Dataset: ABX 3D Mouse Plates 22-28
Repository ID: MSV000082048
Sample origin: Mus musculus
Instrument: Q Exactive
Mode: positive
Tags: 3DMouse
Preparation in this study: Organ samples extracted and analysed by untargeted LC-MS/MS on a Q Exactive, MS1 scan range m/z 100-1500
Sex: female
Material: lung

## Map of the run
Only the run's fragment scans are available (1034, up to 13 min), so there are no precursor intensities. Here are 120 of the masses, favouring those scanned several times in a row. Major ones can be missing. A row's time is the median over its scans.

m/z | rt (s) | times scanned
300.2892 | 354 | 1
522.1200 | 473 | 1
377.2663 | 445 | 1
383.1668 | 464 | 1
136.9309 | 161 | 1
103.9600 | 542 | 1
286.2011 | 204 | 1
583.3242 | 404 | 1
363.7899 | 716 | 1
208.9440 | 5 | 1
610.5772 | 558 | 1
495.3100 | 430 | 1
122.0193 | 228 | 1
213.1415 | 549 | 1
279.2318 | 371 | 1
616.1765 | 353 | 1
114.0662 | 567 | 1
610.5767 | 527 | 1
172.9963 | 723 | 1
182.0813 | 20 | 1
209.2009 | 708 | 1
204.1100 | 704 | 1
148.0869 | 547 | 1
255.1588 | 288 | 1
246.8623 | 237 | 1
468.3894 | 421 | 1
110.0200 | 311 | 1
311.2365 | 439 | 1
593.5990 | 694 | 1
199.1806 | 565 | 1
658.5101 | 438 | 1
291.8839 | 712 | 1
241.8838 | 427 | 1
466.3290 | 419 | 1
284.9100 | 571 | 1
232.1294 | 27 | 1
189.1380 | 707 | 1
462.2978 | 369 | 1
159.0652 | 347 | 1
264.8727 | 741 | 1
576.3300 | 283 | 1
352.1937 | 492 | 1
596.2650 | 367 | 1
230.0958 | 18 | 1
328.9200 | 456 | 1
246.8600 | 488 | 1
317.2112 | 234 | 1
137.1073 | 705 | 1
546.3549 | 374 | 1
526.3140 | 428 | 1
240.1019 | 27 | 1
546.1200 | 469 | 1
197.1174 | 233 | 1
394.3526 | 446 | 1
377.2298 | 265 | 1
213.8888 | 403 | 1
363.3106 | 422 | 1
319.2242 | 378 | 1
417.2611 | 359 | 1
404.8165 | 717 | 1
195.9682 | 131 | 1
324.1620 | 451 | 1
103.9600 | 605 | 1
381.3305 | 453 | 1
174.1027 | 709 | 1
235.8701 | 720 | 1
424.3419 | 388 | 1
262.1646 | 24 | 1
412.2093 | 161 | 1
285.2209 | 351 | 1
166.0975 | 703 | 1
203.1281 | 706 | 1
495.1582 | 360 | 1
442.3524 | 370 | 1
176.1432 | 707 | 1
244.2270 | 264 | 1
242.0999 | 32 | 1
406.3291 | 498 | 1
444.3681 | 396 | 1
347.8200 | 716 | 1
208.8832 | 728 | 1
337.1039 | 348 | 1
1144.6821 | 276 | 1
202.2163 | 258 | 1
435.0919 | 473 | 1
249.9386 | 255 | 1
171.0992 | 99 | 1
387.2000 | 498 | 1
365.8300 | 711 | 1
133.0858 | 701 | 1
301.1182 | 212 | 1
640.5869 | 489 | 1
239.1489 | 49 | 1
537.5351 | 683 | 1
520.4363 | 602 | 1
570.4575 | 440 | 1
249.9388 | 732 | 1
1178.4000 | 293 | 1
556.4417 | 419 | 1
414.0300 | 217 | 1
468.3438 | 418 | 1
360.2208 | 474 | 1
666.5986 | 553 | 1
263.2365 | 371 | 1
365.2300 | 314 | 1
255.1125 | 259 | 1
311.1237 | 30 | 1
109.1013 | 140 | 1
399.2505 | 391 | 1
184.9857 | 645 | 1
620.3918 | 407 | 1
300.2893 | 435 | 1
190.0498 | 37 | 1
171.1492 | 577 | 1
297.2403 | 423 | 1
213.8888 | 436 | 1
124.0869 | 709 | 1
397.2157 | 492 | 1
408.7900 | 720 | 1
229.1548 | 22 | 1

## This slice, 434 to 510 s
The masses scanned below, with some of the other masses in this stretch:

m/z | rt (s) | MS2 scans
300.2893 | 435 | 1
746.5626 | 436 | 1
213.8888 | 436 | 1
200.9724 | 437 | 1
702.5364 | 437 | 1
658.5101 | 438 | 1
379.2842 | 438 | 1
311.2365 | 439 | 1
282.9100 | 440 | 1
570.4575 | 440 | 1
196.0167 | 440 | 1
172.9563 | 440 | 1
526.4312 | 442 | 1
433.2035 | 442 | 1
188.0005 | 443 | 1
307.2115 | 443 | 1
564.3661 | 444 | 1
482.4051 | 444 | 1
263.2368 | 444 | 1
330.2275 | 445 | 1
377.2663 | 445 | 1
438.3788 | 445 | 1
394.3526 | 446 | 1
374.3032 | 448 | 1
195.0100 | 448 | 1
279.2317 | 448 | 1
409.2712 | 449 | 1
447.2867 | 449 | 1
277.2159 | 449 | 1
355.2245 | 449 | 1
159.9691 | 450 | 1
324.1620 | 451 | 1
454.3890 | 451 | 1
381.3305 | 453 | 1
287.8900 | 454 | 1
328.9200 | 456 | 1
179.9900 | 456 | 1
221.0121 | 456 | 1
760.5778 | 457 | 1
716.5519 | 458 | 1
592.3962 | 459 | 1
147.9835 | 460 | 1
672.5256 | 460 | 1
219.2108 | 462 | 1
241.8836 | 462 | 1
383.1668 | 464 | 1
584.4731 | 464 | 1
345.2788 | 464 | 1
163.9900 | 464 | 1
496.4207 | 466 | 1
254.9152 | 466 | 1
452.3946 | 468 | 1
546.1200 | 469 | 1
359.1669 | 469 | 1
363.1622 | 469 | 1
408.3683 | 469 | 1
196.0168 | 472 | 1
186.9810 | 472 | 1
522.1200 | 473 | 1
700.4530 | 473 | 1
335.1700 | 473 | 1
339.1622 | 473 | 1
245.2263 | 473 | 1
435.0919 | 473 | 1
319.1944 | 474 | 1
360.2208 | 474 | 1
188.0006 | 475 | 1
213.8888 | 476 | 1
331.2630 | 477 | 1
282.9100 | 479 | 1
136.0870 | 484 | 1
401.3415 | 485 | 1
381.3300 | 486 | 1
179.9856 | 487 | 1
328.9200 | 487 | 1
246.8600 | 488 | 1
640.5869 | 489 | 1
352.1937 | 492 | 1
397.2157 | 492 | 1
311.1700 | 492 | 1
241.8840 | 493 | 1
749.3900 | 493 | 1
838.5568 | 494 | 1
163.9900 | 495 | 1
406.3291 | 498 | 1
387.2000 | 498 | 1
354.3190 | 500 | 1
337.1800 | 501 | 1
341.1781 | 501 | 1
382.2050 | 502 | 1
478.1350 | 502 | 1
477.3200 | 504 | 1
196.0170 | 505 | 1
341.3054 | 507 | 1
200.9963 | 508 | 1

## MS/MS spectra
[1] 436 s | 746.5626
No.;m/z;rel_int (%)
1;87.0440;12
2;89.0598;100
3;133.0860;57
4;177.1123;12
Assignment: Ion C37H80NO13+, likely [M+NH4]+ of C37H76O13; structure open. Class: Organooxygen compounds.
Peak assignments: 177.1123 = C8H17O4+; 133.0860 = C6H13O3+; 89.0598 = C4H9O2+; 87.0440 = C4H7O2+
Candidates for C37H76O13 [M+NH4]+, with the chance of each: CCCCCCCCCCCCCOCCOCCOCCOCCOCCOCCOCCOCCOCCOCCOCCOCCO, p=0.46; CC(C)CCCCCCCCCCOCCOCCOCCOCCOCCOCCOCCOCCOCCOCCOCCOCCO, p=0.04; not listed, p=0.50

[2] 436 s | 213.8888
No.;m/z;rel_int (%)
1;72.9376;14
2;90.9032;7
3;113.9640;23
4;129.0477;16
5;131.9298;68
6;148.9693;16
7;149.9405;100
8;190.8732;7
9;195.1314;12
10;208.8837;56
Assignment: Reads as inorganic or metal-containing ion.

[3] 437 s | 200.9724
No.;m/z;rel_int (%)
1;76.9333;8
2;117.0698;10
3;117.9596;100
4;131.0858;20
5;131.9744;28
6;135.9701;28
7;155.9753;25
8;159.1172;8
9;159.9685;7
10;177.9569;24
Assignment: Reads as inorganic or metal-containing ion.

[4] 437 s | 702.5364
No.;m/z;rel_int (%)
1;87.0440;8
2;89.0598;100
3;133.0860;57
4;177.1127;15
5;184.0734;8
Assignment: Ion formula probably C35H76NO12+.
Peak assignments: 177.1127 = C8H17O4+; 133.0860 = C6H13O3+; 89.0598 = C4H9O2+; 87.0440 = C4H7O2+
Candidates for C35H72O12 [M+NH4]+, with the chance of each: CCCCCCCCCCCCCOCCOCCOCCOCCOCCOCCOCCOCCOCCOCCOCCO, p=0.41; not listed, p=0.59

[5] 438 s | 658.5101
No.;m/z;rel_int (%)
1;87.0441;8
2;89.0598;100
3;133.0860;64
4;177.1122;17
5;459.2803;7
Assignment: Ion C33H72NO11+, likely [M+NH4]+ of C33H68O11; structure open. Class: Organooxygen compounds.
Peak assignments: 459.2803 = C20H43O11+; 177.1122 = C8H17O4+; 133.0860 = C6H13O3+; 89.0598 = C4H9O2+; 87.0441 = C4H7O2+
Candidates for C33H68O11 [M+NH4]+, with the chance of each: C13-Alcohol-10-ethoxylate, CCCCCCCCCCCCCOCCOCCOCCOCCOCCOCCOCCOCCOCCOCCO, p=0.23; CCCCCCCCCCCC(C)OCCOCCOCCOCCOCCOCCOCCOCCOCCOCCO, p=0.20; CC(C)CCCCCCCCCCOCCOCCOCCOCCOCCOCCOCCOCCOCCOCCO, p=0.05; not listed, p=0.52

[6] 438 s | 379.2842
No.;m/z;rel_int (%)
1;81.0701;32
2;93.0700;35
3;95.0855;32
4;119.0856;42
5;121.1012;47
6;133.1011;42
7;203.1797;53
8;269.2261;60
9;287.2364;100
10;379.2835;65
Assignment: Ion C23H39O4+, likely [M+H]+ of C23H38O4; structure open. Class: Glycerolipids.
Peak assignments: 379.2835 = C23H39O4+ (precursor); 287.2364 = C20H31O+; 269.2261 = C20H29+; 203.1797 = C15H23+; 133.1011 = C10H13+; 121.1012 = C9H13+; 119.0856 = C9H11+; 95.0855 = C7H11+; 93.0700 = C7H9+; 81.0701 = C6H9+

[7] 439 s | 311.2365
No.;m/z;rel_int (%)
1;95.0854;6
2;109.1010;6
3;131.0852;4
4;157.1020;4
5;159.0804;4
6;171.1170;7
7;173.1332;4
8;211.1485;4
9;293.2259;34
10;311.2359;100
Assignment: A weak lead: FA 22:6, C22H32O2, [M+H-H2O]+.
Peak assignments: 311.2359 = C22H31O+ (precursor); 293.2259 = C22H29+; 211.1485 = C16H19+; 173.1332 = C13H17+; 171.1170 = C13H15+; 159.0804 = C11H11O+; 157.1020 = C12H13+; 131.0852 = C10H11+; 109.1010 = C8H13+; 95.0854 = C7H11+

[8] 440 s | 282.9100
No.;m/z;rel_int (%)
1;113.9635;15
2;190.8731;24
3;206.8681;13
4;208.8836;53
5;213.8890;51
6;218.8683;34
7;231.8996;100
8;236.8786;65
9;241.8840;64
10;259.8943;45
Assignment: Reads as inorganic or metal-containing ion.

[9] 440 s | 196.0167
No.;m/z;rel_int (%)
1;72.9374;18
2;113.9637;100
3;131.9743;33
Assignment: Reads as inorganic or metal-containing ion.

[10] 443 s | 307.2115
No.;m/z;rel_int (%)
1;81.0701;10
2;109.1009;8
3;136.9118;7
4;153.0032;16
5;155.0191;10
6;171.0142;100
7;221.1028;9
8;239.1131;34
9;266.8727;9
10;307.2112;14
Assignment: By mass alone: 81.0701 C6H9+. No confident formula. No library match.

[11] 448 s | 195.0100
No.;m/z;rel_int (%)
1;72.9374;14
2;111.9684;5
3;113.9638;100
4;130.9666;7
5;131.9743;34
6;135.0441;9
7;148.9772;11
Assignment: Reads as inorganic or metal-containing ion.

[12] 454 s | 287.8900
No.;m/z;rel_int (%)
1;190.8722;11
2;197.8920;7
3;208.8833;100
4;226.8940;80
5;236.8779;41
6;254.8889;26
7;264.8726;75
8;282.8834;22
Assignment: Reads as inorganic or metal-containing ion.

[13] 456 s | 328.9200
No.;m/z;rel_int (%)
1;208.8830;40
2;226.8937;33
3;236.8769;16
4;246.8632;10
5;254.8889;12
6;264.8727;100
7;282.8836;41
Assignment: Reads as inorganic or metal-containing ion.

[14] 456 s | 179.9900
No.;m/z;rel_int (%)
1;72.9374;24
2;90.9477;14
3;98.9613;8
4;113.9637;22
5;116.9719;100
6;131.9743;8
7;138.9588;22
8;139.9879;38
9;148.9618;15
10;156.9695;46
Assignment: Reads as inorganic or metal-containing ion.

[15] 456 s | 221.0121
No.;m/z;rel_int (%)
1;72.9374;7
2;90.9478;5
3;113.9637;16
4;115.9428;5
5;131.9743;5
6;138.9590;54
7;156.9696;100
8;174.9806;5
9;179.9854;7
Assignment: Reads as inorganic or metal-containing ion.

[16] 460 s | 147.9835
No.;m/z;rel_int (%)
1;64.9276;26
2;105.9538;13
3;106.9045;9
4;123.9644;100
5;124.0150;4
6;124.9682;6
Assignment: Reads as inorganic or metal-containing ion.

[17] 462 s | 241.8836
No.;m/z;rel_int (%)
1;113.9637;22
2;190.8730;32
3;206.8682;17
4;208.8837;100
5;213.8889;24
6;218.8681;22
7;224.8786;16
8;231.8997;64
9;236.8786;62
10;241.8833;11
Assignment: Reads as inorganic or metal-containing ion.

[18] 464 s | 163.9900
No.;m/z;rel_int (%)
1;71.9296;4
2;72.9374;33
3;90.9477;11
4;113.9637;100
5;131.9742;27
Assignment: Reads as inorganic or metal-containing ion.

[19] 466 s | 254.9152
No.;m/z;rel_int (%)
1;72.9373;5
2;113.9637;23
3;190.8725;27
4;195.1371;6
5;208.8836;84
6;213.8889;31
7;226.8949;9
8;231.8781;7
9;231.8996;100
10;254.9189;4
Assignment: Reads as inorganic or metal-containing ion.

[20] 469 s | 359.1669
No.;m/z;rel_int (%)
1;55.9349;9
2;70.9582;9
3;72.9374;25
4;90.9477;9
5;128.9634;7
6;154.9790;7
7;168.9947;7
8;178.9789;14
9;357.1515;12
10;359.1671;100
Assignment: Likely iron adduct ion: FeC17H34NOCl+.

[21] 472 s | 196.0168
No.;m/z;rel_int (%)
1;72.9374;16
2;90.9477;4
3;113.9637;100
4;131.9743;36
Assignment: Reads as inorganic or metal-containing ion.

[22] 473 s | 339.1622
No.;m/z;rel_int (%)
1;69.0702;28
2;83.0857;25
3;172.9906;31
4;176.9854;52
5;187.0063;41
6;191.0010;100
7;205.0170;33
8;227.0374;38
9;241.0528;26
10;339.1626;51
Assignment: By mass alone: 83.0857 C6H11+, 69.0702 C5H9+. No confident formula. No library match.

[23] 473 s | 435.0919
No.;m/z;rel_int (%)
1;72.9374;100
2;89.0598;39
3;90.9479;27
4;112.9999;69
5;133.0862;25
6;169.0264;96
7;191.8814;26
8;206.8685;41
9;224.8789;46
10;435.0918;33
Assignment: By mass alone: 133.0862 C6H13O3+, 89.0598 C4H9O2+. Possible markers: 133.0862 (polyethylene glycol unit), 89.0598 (polyethylene glycol unit). No confident formula. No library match.

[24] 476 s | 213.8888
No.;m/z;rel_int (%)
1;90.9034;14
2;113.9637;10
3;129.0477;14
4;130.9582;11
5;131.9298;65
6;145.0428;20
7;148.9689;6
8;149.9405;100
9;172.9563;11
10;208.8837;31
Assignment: Reads as inorganic or metal-containing ion.

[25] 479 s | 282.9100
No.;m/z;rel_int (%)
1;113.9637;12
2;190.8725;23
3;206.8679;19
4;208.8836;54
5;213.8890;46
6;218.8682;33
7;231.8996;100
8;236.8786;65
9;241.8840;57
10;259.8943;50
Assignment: Reads as inorganic or metal-containing ion.

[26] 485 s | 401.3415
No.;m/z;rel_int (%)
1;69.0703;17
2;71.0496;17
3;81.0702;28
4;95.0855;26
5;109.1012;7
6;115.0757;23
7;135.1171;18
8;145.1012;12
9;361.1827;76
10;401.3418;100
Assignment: Ion formula probably C27H45O2+.
Peak assignments: 401.3418 = C27H45O2+ (precursor); 145.1012 = C11H13+; 135.1171 = C10H15+; 115.0757 = C6H11O2+; 109.1012 = C8H13+; 95.0855 = C7H11+; 81.0702 = C6H9+; 71.0496 = C4H7O+; 69.0703 = C5H9+
Candidates for C27H44O2 [M+H]+, with the chance of each: alfacalcidol, C=C1C(=CC=C2CCCC3(C)C2CCC3C(C)CCCC(C)C)CC(O)CC1O, p=0.16; 7-Oxocholesterol, CC(C)CCCC(C)C1CCC2C3C(=O)C=C4CC(O)CCC4(C)C3CCC12C, p=0.12; CC(=CO)C(=O)CCC(C)C1CCC2C3CCC4CCCCC4(C)C3CCC12C, p=0.09; CC(C)C(=O)CC1OC2CC3C4CCC5CCCCC5(C)C4CCC3(C)C2C1C, p=0.08; CC(C)CCCC(C)C1CCC2C3CCC4CC(=O)C(=O)CC4(C)C3CCC12C, p=0.07; not listed, p=0.48

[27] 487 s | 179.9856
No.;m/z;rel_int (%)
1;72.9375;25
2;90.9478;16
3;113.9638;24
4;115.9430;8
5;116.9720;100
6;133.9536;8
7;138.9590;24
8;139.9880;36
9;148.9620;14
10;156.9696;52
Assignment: Likely iron adduct ion: FeC5H6N3O+.

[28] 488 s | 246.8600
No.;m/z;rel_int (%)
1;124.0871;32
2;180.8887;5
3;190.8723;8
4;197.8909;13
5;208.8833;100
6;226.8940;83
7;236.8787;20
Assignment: Reads as inorganic or metal-containing ion.

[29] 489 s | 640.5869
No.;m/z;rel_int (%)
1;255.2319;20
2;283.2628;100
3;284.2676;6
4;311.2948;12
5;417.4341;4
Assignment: Ion formula probably C39H78NO5+.
Peak assignments: 311.2948 = C20H39O2+; 283.2628 = C18H35O2+; 255.2319 = C16H31O2+

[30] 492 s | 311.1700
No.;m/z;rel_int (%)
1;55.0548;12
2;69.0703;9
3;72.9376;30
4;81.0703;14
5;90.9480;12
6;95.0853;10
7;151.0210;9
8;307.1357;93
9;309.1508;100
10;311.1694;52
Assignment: Ion formula probably C13H27O8+. This spectrum alone may not be enough to confirm it. Much of the strong signal is not assigned to this ion.

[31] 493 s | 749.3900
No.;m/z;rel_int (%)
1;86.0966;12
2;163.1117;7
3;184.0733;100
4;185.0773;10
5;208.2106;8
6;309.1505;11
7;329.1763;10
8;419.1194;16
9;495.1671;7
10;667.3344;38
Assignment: By mass alone: 163.1117 C11H15O+, 86.0966 C5H12N+. No confident formula. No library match.

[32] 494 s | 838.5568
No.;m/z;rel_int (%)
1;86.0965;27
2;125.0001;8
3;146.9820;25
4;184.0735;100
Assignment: Composition C46H81NO10P+; not identified further. Class: Glycerophospholipids. This scan alone may not settle the call.
Peak assignments: 184.0735 = C5H15NO4P+; 125.0001 = C2H6O4P+; 86.0965 = C5H12N+

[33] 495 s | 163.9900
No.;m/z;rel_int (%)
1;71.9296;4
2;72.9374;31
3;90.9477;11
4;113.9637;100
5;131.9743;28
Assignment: Reads as inorganic or metal-containing ion.

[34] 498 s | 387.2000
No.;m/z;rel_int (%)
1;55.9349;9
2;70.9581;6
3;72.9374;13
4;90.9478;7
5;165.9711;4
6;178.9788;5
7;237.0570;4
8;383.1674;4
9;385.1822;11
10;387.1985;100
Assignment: Likely iron adduct ion: FeC17H37N3OS+.

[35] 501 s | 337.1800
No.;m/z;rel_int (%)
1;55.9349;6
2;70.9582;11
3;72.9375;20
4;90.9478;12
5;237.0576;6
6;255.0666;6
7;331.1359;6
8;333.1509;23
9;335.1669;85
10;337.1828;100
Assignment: Likely iron adduct ion: FeC18H33O2+.

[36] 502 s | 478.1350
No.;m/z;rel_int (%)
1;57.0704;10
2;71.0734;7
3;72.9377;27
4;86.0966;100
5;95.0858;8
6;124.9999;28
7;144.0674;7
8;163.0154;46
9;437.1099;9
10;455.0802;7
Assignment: By mass alone: 95.0858 C7H11+, 86.0966 C5H12N+, 57.0704 C4H9+. Possible markers: 86.0966 (leucine or isoleucine immonium). No confident formula. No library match.

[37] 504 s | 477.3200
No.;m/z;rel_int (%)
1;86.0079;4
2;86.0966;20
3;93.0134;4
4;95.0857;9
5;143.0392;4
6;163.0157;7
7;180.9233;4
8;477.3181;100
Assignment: By mass alone: 95.0857 C7H11+, 86.0966 C5H12N+. Possible markers: 86.0966 (leucine or isoleucine immonium). No confident formula. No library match.

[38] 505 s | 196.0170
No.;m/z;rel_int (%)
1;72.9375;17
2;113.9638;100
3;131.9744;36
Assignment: Reads as inorganic or metal-containing ion.

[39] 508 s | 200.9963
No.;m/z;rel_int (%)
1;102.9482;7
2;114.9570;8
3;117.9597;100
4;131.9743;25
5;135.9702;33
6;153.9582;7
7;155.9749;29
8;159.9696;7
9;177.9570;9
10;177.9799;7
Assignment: Reads as inorganic or metal-containing ion.

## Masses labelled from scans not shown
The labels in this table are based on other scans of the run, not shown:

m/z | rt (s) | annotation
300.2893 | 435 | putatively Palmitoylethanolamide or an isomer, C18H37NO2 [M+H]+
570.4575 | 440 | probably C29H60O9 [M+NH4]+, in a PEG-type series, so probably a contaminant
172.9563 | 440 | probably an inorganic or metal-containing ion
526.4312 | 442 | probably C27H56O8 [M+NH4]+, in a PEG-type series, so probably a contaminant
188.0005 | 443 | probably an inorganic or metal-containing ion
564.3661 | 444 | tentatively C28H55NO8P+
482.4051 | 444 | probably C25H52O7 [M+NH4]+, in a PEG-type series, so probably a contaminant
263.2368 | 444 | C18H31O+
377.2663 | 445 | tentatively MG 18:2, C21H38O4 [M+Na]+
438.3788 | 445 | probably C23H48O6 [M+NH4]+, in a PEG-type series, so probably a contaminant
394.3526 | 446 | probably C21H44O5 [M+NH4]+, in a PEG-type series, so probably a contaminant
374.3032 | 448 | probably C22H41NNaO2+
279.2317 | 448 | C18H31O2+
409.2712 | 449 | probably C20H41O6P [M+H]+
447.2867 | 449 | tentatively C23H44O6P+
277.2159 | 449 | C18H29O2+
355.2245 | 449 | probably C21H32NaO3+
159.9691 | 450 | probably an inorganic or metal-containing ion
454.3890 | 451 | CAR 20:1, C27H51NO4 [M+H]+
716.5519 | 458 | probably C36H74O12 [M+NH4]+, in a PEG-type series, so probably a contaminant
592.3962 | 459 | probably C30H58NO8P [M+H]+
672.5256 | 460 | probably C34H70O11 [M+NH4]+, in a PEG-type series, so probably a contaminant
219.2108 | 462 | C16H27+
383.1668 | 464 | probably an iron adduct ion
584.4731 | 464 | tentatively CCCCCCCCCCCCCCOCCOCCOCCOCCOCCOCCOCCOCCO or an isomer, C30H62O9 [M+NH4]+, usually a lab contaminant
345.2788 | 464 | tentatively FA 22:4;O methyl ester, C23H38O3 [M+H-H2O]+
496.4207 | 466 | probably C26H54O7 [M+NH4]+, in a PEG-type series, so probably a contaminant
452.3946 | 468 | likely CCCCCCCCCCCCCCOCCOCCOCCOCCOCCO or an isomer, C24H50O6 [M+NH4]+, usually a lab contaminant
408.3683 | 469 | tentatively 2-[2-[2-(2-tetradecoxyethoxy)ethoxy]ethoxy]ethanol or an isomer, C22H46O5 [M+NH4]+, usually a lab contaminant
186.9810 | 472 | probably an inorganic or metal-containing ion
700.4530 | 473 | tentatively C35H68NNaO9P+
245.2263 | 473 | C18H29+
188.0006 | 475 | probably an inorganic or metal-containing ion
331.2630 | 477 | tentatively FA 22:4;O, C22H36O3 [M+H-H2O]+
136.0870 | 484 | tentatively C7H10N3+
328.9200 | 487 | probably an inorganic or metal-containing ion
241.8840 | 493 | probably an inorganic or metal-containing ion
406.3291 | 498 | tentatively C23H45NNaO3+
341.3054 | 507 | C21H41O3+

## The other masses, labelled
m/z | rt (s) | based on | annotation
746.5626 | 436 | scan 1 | probably C37H76O13 [M+NH4]+
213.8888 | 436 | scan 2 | probably an inorganic or metal-containing ion
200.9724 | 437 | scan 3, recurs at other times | probably an inorganic or metal-containing ion (perhaps background, or a peak's tail)
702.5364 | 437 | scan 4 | tentatively C35H76NO12+
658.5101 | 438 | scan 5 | probably C33H68O11 [M+NH4]+
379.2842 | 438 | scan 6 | probably C23H38O4 [M+H]+
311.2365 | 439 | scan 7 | tentatively FA 22:6, C22H32O2 [M+H-H2O]+
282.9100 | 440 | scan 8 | probably an inorganic or metal-containing ion
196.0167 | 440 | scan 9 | probably an inorganic or metal-containing ion
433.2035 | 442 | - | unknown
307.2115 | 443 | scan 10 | unknown
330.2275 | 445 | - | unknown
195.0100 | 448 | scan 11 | probably an inorganic or metal-containing ion
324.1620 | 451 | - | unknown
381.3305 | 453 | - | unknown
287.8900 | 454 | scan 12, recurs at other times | probably an inorganic or metal-containing ion (perhaps background, or a peak's tail)
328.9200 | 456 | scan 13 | probably an inorganic or metal-containing ion
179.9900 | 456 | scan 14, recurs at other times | probably an inorganic or metal-containing ion (perhaps background, or a peak's tail)
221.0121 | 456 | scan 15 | probably an inorganic or metal-containing ion
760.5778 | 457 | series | likely an ethoxylated polymer, one of a series with steps of C2H4O
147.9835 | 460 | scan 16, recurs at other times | probably an inorganic or metal-containing ion (perhaps background, or a peak's tail)
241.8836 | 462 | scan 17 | probably an inorganic or metal-containing ion
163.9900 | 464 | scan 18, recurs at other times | probably an inorganic or metal-containing ion (perhaps background, or a peak's tail)
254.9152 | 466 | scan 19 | probably an inorganic or metal-containing ion
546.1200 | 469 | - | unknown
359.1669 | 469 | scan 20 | probably an iron adduct ion
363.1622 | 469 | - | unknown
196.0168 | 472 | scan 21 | probably an inorganic or metal-containing ion
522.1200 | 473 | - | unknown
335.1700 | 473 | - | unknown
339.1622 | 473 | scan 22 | unknown
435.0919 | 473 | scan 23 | unknown
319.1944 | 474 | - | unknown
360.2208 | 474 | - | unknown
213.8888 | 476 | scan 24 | probably an inorganic or metal-containing ion
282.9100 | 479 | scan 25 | probably an inorganic or metal-containing ion
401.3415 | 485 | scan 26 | tentatively C27H45O2+
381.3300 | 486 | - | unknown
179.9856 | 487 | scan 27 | probably an iron adduct ion
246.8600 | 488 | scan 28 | probably an inorganic or metal-containing ion
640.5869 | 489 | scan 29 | tentatively C39H78NO5+
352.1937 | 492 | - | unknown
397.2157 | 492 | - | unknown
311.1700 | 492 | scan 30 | tentatively C13H27O8+ (the spectrum may be mixed)
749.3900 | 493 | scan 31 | unknown
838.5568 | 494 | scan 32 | probably C46H81NO10P+
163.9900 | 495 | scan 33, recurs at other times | probably an inorganic or metal-containing ion (perhaps background, or a peak's tail)
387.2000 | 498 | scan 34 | probably an iron adduct ion
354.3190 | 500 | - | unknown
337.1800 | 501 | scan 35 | probably an iron adduct ion
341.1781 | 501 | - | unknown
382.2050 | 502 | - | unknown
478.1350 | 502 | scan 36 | unknown
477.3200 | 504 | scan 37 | unknown
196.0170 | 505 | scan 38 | probably an inorganic or metal-containing ion
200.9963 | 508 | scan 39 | probably an inorganic or metal-containing ion